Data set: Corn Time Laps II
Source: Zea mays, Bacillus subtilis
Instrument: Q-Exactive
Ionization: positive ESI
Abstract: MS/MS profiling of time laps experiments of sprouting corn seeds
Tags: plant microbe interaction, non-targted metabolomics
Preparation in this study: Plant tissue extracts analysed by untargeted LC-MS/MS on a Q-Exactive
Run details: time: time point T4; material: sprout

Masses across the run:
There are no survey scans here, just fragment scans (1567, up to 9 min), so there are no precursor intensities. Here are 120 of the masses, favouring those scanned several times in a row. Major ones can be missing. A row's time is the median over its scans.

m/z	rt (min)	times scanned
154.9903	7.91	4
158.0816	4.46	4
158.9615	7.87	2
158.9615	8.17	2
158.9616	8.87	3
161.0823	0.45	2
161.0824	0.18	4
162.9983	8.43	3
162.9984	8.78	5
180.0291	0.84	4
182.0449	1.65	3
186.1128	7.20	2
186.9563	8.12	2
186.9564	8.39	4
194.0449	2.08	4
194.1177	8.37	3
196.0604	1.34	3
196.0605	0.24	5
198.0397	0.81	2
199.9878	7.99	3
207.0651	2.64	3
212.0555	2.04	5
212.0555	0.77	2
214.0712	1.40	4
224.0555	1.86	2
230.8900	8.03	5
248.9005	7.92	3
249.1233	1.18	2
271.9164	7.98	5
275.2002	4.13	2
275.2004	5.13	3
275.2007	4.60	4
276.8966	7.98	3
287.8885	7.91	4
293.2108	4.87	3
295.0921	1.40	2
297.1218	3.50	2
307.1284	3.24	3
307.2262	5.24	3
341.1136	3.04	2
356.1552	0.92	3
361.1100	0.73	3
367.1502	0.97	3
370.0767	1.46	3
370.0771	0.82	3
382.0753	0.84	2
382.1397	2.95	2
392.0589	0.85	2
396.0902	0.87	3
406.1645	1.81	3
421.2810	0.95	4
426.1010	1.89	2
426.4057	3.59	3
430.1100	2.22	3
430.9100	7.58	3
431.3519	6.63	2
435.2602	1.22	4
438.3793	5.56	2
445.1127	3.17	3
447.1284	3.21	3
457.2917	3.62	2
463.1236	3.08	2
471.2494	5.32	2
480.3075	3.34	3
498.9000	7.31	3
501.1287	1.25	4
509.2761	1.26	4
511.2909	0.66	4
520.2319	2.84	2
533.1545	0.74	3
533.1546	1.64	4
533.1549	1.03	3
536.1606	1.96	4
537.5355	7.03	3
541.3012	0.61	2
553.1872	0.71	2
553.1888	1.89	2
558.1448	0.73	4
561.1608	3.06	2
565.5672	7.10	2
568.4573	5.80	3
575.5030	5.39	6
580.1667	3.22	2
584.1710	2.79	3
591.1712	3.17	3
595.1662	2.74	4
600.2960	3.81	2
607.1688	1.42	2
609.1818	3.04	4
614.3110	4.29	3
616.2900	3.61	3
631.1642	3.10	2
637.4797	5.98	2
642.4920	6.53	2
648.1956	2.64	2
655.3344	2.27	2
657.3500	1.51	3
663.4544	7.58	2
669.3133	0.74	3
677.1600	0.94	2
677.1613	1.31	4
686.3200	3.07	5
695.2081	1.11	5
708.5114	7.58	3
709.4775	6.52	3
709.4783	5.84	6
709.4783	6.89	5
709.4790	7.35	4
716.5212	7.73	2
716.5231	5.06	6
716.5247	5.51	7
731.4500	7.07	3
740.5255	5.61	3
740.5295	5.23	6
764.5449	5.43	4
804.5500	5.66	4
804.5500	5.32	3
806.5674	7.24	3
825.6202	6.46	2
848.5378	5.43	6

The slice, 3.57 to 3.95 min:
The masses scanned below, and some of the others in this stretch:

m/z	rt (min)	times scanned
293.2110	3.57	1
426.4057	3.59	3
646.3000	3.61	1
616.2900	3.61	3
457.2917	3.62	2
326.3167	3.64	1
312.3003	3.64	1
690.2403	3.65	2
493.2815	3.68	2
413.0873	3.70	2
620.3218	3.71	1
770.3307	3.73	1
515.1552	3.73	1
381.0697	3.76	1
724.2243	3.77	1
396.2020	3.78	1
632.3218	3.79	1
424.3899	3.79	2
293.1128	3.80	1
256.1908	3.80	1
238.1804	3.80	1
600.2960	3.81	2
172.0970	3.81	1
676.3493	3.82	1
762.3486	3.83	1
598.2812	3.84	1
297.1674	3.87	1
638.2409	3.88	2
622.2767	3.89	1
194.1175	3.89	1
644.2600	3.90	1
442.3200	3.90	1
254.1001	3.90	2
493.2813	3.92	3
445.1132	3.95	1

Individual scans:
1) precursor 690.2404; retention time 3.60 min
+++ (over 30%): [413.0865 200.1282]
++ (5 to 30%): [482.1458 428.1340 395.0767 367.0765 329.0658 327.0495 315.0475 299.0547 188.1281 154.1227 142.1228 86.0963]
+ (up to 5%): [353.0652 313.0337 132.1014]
Formula candidates: C33H40NO15+, score 0.53. Under C33H40NO15+: peaks explained: 482.1458 C25H24NO9+, 428.1340 C22H22NO8+, 413.0865 C21H17O9+, 395.0767 C21H15O8+, 353.0652 C19H13O7+, 329.0658 C17H13O7+, 327.0495 C17H11O7+, 313.0337 C16H9O7+, 299.0547 C16H11O6+, 200.1282 C10H18NO3+, 188.1281 C9H18NO3+, 154.1227 C9H16NO+. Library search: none.

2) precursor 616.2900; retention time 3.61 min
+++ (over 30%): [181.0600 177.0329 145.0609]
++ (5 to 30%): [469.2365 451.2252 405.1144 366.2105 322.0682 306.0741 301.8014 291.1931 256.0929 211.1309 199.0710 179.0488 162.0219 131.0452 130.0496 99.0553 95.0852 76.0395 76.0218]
Likely formula C28H45N3O10S ([M+H]+, ion C28H46N3O10S+). Likely class: Carboxylic acids and derivatives.
Peaks: 76.0218: C2H6NS+; 76.0395: C2H6NO2+; 95.0852: C7H11+; 99.0553: C4H7N2O+; 130.0496: C5H8NO3+; 131.0452: C4H7N2O3+; 145.0609: C5H9N2O3+; 162.0219: C5H8NO3S+; 181.0600: C8H9N2O3+; 199.0710: C8H11N2O4+; 211.1309: C10H17N3O2+•; 256.0929: C10H14N3O5+; 291.1931: C16H25N3O2+•; 366.2105: C20H32NO3S+; 451.2252: C23H35N2O5S+; 469.2365: C23H37N2O6S+

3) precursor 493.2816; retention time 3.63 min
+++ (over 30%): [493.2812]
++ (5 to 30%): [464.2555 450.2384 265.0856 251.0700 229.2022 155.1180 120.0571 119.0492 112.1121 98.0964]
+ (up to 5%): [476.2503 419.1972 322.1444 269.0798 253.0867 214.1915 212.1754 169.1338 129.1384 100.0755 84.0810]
[M+H]+ of C28H36N4O4; a weak lead is O=C1C2c3cc(ccc3OC2c2ccc(O)cc2)C2CC(O)=NCCCN1CCCCNCCCN2 or something close to it. Likely class: 2-arylbenzofuran flavonoids.
Peaks: 84.0810: C5H10N+; 98.0964: C6H12N+; 100.0755: C5H10NO+; 112.1121: C7H14N+; 119.0492: C8H7O+; 120.0571: C8H8O+•; 129.1384: C7H17N2+; 155.1180: C8H15N2O+; 169.1338: C9H17N2O+; 212.1754: C11H22N3O+; 214.1915: C11H24N3O+; 229.2022: C11H25N4O+; 251.0700: C16H11O3+; 253.0867: C16H13O3+; 265.0856: C17H13O3+; 322.1444: C20H20NO3+; 419.1972: C25H27N2O4+; 450.2384: C26H32N3O4+; 464.2555: C27H34N3O4+; 493.2812: C28H37N4O4+ precursor
Possible structures for C28H36N4O4 [M+H]+ (probability): 35% O=C1C2c3cc(ccc3OC2c2ccc(O)cc2)C2CC(O)=NCCCN1CCCCNCCCN2; 12% O=C1CC2NCCCNCCCCN(CCCN1)C(=O)C=Cc1ccc(O)c(c1)Oc1ccc2cc1; 11% O=C1CC2NCCCNCCCCN(CCCN1)C(=O)C1c3c(cccc32)OC1c1ccc(O)cc1; 6% O=C1CC2NCCCCNCCCN(CCCN1)C(=O)C1c3cc2ccc3OC1c1ccc(O)cc1; 36% none of these

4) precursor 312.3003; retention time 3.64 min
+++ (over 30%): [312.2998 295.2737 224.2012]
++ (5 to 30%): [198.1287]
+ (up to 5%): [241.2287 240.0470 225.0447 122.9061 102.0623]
Likely formula C18H37N3O ([M+H]+, ion C18H38N3O+).
Peaks: 224.2012: C14H26NO+; 295.2737: C18H35N2O+; 312.2998: C18H38N3O+ precursor

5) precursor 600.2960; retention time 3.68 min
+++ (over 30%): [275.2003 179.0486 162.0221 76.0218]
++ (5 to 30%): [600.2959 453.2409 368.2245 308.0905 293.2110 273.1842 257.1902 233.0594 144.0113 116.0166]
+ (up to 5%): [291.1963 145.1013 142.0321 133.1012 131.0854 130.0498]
Ion formula probably C28H46N3O9S+. Likely class: Carboxylic acids and derivatives.
Peaks: 76.0218: C2H6NS+; 116.0166: C4H6NOS+; 130.0498: C5H8NO3+; 133.1012: C10H13+; 144.0113: C5H6NO2S+; 162.0221: C5H8NO3S+; 257.1902: C18H25O+; 273.1842: C18H25O2+; 275.2003: C18H27O2+; 291.1963: C18H27O3+; 293.2110: C18H29O3+; 308.0905: C10H18N3O6S+; 368.2245: C20H34NO3S+; 453.2409: C23H37N2O5S+; 600.2959: C28H46N3O9S+ precursor

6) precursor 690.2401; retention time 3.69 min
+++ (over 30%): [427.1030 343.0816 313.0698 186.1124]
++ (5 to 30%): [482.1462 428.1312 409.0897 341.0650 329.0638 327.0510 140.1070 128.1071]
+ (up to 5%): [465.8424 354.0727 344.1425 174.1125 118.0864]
Fragments with one fitting formula: 140.1070 C8H14NO+, 128.1071 C7H14NO+. Formula: undetermined. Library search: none.

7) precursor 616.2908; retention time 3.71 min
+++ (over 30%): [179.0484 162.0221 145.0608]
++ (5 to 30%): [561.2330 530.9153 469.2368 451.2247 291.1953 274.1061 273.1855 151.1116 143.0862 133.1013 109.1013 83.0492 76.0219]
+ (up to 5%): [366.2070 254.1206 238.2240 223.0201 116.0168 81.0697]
Likely formula C28H45N3O10S ([M+H]+, ion C28H46N3O10S+). Likely class: Carboxylic acids and derivatives. This scan alone may not settle the call.
Peaks: 76.0219: C2H6NS+; 81.0697: C6H9+; 83.0492: C5H7O+; 109.1013: C8H13+; 116.0168: C4H6NOS+; 133.1013: C10H13+; 143.0862: C11H11+; 145.0608: C5H9N2O3+; 151.1116: C10H15O+; 162.0221: C5H8NO3S+; 223.0201: C5H7N2O8+; 254.1206: C13H20NO2S+; 273.1855: C18H25O2+; 274.1061: C7H20N3O6S+; 291.1953: C18H27O3+; 469.2368: C23H37N2O6S+

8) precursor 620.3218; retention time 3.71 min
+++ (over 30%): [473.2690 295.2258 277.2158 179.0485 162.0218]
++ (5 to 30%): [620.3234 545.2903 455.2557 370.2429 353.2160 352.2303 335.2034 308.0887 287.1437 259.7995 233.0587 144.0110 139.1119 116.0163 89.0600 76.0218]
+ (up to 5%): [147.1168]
Likely formula C28H49N3O10S ([M+H]+, ion C28H50N3O10S+). Likely class: Carboxylic acids and derivatives.
Peaks: 76.0218: C2H6NS+; 89.0600: C4H9O2+; 116.0163: C4H6NOS+; 139.1119: C9H15O+; 144.0110: C5H6NO2S+; 147.1168: C11H15+; 162.0218: C5H8NO3S+; 233.0587: C8H13N2O4S+; 277.2158: C18H29O2+; 308.0887: C13H14N3O6+; 335.2034: C20H31O2S+; 352.2303: C20H34NO2S+; 370.2429: C16H36NO8+; 473.2690: C23H41N2O6S+; 545.2903: C26H45N2O8S+; 620.3234: C28H50N3O10S+ precursor
Possible structures for C28H49N3O10S [M+H]+ (probability): 11% CCCCCC(O)C(CC(=O)CCCCCCCCC(=O)O)SCC(NC(=O)CCC(N)C(=O)O)C(=O)NCC(=O)O (in silico); 3% CCCCCCC(=O)CC(SCC(NC(=O)CCC(N)C(=O)O)C(=O)NCC(=O)O)C(O)CCCCCCCC(=O)O (in silico); 86% none of these

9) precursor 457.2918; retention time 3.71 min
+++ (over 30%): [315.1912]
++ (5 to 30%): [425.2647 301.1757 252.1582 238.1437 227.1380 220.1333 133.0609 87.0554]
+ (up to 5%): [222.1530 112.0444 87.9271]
Likely formula C23H40N2O7 ([M+H]+, ion C23H41N2O7+).
Peaks: 87.0554: C3H7N2O+; 133.0609: C4H9N2O3+; 220.1333: C13H18NO2+; 238.1437: C13H20NO3+; 301.1757: C14H25N2O5+; 315.1912: C15H27N2O5+; 425.2647: C22H37N2O6+

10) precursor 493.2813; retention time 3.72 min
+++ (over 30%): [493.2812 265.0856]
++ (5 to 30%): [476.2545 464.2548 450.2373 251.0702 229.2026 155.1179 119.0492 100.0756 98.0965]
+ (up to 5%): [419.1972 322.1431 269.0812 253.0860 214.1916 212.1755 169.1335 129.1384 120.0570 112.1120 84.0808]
[M+H]+ of C28H36N4O4; a weak lead is O=C1C2c3cc(ccc3OC2c2ccc(O)cc2)C2CC(O)=NCCCN1CCCCNCCCN2 or something close to it. Likely class: 2-arylbenzofuran flavonoids.
Peaks: 84.0808: C5H10N+; 98.0965: C6H12N+; 100.0756: C5H10NO+; 112.1120: C7H14N+; 119.0492: C8H7O+; 120.0570: C8H8O+•; 129.1384: C7H17N2+; 155.1179: C8H15N2O+; 169.1335: C9H17N2O+; 212.1755: C11H22N3O+; 214.1916: C11H24N3O+; 229.2026: C11H25N4O+; 251.0702: C16H11O3+; 253.0860: C16H13O3+; 265.0856: C17H13O3+; 322.1431: C20H20NO3+; 419.1972: C25H27N2O4+; 450.2373: C26H32N3O4+; 464.2548: C27H34N3O4+; 476.2545: C28H34N3O4+; 493.2812: C28H37N4O4+ precursor
Possible structures for C28H36N4O4 [M+H]+ (probability): 35% O=C1C2c3cc(ccc3OC2c2ccc(O)cc2)C2CC(O)=NCCCN1CCCCNCCCN2; 12% O=C1CC2NCCCNCCCCN(CCCN1)C(=O)C=Cc1ccc(O)c(c1)Oc1ccc2cc1; 11% O=C1CC2NCCCNCCCCN(CCCN1)C(=O)C1c3c(cccc32)OC1c1ccc(O)cc1; 6% O=C1CC2NCCCCNCCCN(CCCN1)C(=O)C1c3cc2ccc3OC1c1ccc(O)cc1; 36% none of these

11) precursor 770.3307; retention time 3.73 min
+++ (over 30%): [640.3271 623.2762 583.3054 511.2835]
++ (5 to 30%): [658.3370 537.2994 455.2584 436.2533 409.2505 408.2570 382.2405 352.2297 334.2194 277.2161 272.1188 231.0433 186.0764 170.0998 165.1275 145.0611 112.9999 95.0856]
Fragments with one fitting formula: 165.1275 C11H17O+, 145.0611 C5H9N2O3+, 95.0856 C7H11+. Formula: undetermined. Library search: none.

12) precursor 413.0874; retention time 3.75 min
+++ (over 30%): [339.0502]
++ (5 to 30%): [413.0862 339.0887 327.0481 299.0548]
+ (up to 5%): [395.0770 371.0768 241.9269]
Likely formula C21H16O9 ([M+H]+, ion C21H17O9+).
Peaks: 299.0548: C16H11O6+; 339.0502: C18H11O7+; 371.0768: C19H15O8+; 395.0770: C21H15O8+; 413.0862: C21H17O9+ precursor

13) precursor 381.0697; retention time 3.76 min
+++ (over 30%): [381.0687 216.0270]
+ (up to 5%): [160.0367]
Formula candidates: C12H18N2O10P+, score 0.54; C17H14N2NaO7+, score 0.21; C14H18KN2O8+, score 0.20. Top candidate: [M+H]+ of C12H17N2O10P. Under C12H18N2O10P+: fragments: 216.0270 C4H11NO7P+, 160.0367 C2H11NO5P+. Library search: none.

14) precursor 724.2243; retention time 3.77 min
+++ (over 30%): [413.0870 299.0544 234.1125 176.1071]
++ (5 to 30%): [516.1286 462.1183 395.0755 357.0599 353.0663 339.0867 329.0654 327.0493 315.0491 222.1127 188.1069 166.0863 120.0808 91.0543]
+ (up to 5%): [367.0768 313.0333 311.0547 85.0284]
Fragments with one fitting formula: 120.0808 C8H10N+, 91.0543 C7H7+. Formula candidates: C36H38NO15+, score 0.49. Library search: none.

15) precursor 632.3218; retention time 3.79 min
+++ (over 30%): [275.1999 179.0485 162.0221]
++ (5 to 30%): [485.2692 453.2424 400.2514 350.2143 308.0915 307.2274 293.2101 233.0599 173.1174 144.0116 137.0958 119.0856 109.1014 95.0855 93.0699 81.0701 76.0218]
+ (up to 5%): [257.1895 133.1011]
Likely formula C29H49N3O10S ([M+H]+, ion C29H50N3O10S+). Likely class: Carboxylic acids and derivatives.
Peaks: 76.0218: C2H6NS+; 81.0701: C6H9+; 93.0699: C7H9+; 95.0855: C7H11+; 109.1014: C8H13+; 119.0856: C9H11+; 133.1011: C10H13+; 137.0958: C9H13O+; 144.0116: C5H6NO2S+; 162.0221: C5H8NO3S+; 173.1174: C9H17O3+; 257.1895: C18H25O+; 275.1999: C18H27O2+; 307.2274: C19H31O3+; 350.2143: C20H32NO2S+; 400.2514: C21H38NO4S+; 453.2424: C23H37N2O5S+; 485.2692: C24H41N2O6S+

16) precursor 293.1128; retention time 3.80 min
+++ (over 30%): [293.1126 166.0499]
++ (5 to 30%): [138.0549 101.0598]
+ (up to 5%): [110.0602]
Formula candidates: C14H17N2O5+, score 0.83. Top candidate: [M+H]+ of C14H16N2O5. Under C14H17N2O5+: peaks explained: 166.0499 C8H8NO3+, 138.0549 C7H8NO2+, 101.0598 C5H9O2+. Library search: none.

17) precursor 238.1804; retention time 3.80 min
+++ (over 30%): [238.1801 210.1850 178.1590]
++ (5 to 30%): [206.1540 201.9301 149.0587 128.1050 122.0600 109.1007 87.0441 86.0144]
Ion formula probably C14H24NO2+.
Peaks: 87.0441: C4H7O2+; 109.1007: C8H13+; 122.0600: C7H8NO+; 178.1590: C12H20N+; 206.1540: C13H20NO+; 210.1850: C13H24NO+; 238.1801: C14H24NO2+ precursor

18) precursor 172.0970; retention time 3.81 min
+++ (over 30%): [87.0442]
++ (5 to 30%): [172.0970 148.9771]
The ion is C8H14NO3+. This scan alone may not settle the call.
Peaks: 87.0442: C4H7O2+; 172.0970: C8H14NO3+ precursor

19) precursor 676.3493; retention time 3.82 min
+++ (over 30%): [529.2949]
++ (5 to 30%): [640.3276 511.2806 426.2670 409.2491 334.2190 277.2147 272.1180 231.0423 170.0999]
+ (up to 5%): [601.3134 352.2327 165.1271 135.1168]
Formula candidates: C34H55NNaO9S+, score 0.12. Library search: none.

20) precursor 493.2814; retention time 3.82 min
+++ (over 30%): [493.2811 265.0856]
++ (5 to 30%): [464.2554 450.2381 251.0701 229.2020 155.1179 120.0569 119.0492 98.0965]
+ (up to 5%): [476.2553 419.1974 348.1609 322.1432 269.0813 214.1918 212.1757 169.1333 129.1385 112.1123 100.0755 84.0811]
[M+H]+ of C28H36N4O4; a weak lead is O=C1C2c3cc(ccc3OC2c2ccc(O)cc2)C2CC(O)=NCCCN1CCCCNCCCN2 or something close to it. Likely class: 2-arylbenzofuran flavonoids.
Peaks: 84.0811: C5H10N+; 98.0965: C6H12N+; 100.0755: C5H10NO+; 112.1123: C7H14N+; 119.0492: C8H7O+; 120.0569: C8H8O+•; 129.1385: C7H17N2+; 155.1179: C8H15N2O+; 169.1333: C9H17N2O+; 212.1757: C11H22N3O+; 214.1918: C11H24N3O+; 229.2020: C11H25N4O+; 251.0701: C16H11O3+; 265.0856: C17H13O3+; 322.1432: C20H20NO3+; 348.1609: C22H22NO3+; 419.1974: C25H27N2O4+; 450.2381: C26H32N3O4+; 464.2554: C27H34N3O4+; 476.2553: C28H34N3O4+; 493.2811: C28H37N4O4+ precursor
Possible structures for C28H36N4O4 [M+H]+ (probability): 35% O=C1C2c3cc(ccc3OC2c2ccc(O)cc2)C2CC(O)=NCCCN1CCCCNCCCN2; 12% O=C1CC2NCCCNCCCCN(CCCN1)C(=O)C=Cc1ccc(O)c(c1)Oc1ccc2cc1; 11% O=C1CC2NCCCNCCCCN(CCCN1)C(=O)C1c3c(cccc32)OC1c1ccc(O)cc1; 6% O=C1CC2NCCCCNCCCN(CCCN1)C(=O)C1c3cc2ccc3OC1c1ccc(O)cc1; 36% none of these

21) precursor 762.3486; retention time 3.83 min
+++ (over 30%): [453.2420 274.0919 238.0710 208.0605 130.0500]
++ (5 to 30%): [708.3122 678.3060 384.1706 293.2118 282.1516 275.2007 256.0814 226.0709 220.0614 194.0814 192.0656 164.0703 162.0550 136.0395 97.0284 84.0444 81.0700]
Fragments with one fitting formula: 130.0500 C5H8NO3+, 97.0284 C5H5O2+, 84.0444 C4H6NO+, 81.0700 C6H9+. Formula: undetermined. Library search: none.

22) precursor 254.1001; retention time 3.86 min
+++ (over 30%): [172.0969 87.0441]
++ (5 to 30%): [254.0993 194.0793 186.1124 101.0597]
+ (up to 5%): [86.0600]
[M+Na]+ of C10H17NO5; best candidate, uncertain: 2-[acetyl(2-acetyloxyethyl)amino]ethyl acetate, CC(=O)OCCN(CCOC(C)=O)C(C)=O. Likely class: Carboxylic acids and derivatives.
Peaks: 87.0441: C4H7O2+; 101.0597: C5H9O2+; 172.0969: C8H14NO3+; 186.1124: C9H16NO3+; 194.0793: C8H13NNaO3+; 254.0993: C10H17NNaO5+ precursor
Possible structures for C10H17NO5 [M+Na]+ (probability): 65% 2-[acetyl(2-acetyloxyethyl)amino]ethyl acetate, CC(=O)OCCN(CCOC(C)=O)C(C)=O; 35% none of these

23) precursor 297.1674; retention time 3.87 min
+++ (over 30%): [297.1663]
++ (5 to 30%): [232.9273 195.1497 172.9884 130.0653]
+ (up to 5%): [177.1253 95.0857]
Fragments with one fitting formula: 130.0653 C9H8N+, 95.0857 C7H11+. Formula: undetermined. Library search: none.

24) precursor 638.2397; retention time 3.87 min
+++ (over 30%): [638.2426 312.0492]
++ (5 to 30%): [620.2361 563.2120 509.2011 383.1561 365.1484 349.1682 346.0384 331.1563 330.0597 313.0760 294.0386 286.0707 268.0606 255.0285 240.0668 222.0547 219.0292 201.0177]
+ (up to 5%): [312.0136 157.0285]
Formula candidates: C32H41NNaO9S+, score 0.10. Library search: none.

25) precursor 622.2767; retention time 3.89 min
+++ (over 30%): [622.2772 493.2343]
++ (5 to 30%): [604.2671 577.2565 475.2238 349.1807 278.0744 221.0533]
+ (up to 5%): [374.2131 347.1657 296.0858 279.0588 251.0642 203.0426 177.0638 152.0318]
Likely formula C28H45N3O9S ([M+Na]+, ion C28H45N3NaO9S+). Likely class: Carboxylic acids and derivatives.
Peaks: 177.0638: C7H10N2NaO2+; 221.0533: C8H10N2NaO4+; 347.1657: C18H28NaO3S+; 475.2238: C23H36N2NaO5S+; 493.2343: C23H38N2NaO6S+; 577.2565: C27H42N2NaO8S+; 604.2671: C28H43N3NaO8S+; 622.2772: C28H45N3NaO9S+ precursor

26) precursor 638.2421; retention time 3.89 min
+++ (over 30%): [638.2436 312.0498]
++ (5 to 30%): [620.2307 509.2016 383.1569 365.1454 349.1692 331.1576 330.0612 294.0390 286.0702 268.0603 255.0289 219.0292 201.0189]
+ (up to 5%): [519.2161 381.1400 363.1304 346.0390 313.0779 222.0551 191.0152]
Losses from the precursor: H2O to 620.2307. Formula candidates: C25H40N3O16+, score 0.13. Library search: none.

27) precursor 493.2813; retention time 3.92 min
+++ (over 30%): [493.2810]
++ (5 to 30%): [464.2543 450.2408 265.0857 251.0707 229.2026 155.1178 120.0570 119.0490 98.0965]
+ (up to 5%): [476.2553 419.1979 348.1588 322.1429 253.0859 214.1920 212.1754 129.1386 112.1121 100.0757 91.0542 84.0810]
[M+H]+ of C28H36N4O4; a weak lead is O=C1C2c3cc(ccc3OC2c2ccc(O)cc2)C2CC(O)=NCCCN1CCCCNCCCN2 or something close to it. Likely class: 2-arylbenzofuran flavonoids.
Peaks: 84.0810: C5H10N+; 91.0542: C7H7+; 98.0965: C6H12N+; 100.0757: C5H10NO+; 112.1121: C7H14N+; 119.0490: C8H7O+; 120.0570: C8H8O+•; 129.1386: C7H17N2+; 155.1178: C8H15N2O+; 212.1754: C11H22N3O+; 214.1920: C11H24N3O+; 229.2026: C11H25N4O+; 251.0707: C16H11O3+; 253.0859: C16H13O3+; 265.0857: C17H13O3+; 322.1429: C20H20NO3+; 348.1588: C22H22NO3+; 419.1979: C25H27N2O4+; 450.2408: C26H32N3O4+; 464.2543: C27H34N3O4+; 476.2553: C28H34N3O4+; 493.2810: C28H37N4O4+ precursor
Possible structures for C28H36N4O4 [M+H]+ (probability): 35% O=C1C2c3cc(ccc3OC2c2ccc(O)cc2)C2CC(O)=NCCCN1CCCCNCCCN2; 12% O=C1CC2NCCCNCCCCN(CCCN1)C(=O)C=Cc1ccc(O)c(c1)Oc1ccc2cc1; 11% O=C1CC2NCCCNCCCCN(CCCN1)C(=O)C1c3c(cccc32)OC1c1ccc(O)cc1; 6% O=C1CC2NCCCCNCCCN(CCCN1)C(=O)C1c3cc2ccc3OC1c1ccc(O)cc1; 36% none of these

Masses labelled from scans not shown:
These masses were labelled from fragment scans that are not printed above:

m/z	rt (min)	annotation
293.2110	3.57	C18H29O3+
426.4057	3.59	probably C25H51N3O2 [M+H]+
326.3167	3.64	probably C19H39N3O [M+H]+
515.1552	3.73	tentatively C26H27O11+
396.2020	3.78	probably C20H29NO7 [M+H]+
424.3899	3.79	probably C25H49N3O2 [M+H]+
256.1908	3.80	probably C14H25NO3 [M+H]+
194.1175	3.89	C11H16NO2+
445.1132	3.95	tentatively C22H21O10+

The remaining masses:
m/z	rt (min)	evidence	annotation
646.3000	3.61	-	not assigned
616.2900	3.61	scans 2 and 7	probably C28H45N3O10S [M+H]+
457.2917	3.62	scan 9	probably C23H40N2O7 [M+H]+
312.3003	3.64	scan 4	probably C18H37N3O [M+H]+
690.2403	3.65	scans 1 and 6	not assigned
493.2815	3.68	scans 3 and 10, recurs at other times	tentatively O=C1C2c3cc(ccc3OC2c2ccc(O)cc2)C2CC(O)=NCCCN1CCCCNCCCN2 or an isomer, C28H36N4O4 [M+H]+ (perhaps background, or a peak's tail)
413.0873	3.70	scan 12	probably C21H16O9 [M+H]+
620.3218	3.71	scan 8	probably C28H49N3O10S [M+H]+
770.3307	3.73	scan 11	not assigned
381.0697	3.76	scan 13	not assigned
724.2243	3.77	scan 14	not assigned
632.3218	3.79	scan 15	probably C29H49N3O10S [M+H]+
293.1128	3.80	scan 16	not assigned
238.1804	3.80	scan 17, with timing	probably [M+H-H2O]+ of the molecule that gives 256.1908 (C14H25NO3)
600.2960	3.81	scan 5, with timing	probably [M+H]+ of the molecule that gives 622.2767 (C28H45N3O9S)
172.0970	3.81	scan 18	probably C8H14NO3+
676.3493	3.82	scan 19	not assigned
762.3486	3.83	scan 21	not assigned
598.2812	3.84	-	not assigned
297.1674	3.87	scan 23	not assigned
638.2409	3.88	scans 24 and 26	not assigned
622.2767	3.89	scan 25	probably C28H45N3O9S [M+Na]+
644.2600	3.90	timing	probably [M+2Na-H]+ of the molecule that gives 622.2767 (C28H45N3O9S)
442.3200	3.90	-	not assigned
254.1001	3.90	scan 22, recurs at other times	tentatively 2-[acetyl(2-acetyloxyethyl)amino]ethyl acetate, C10H17NO5 [M+Na]+, usually a lab contaminant (perhaps background, or a peak's tail)
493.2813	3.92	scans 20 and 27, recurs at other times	tentatively O=C1C2c3cc(ccc3OC2c2ccc(O)cc2)C2CC(O)=NCCCN1CCCCNCCCN2 or an isomer, C28H36N4O4 [M+H]+ (perhaps background, or a peak's tail)

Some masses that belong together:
- At 3.80 min, 2 masses probably come from one molecule, C14H25NO3: 256.1908 [M+H]+ and 238.1804 [M+H-H2O]+.
- At 3.89 min, 3 masses probably come from one molecule, C28H45N3O9S: 622.2767 [M+Na]+, 600.2960 [M+H]+ and 644.2600 [M+2Na-H]+.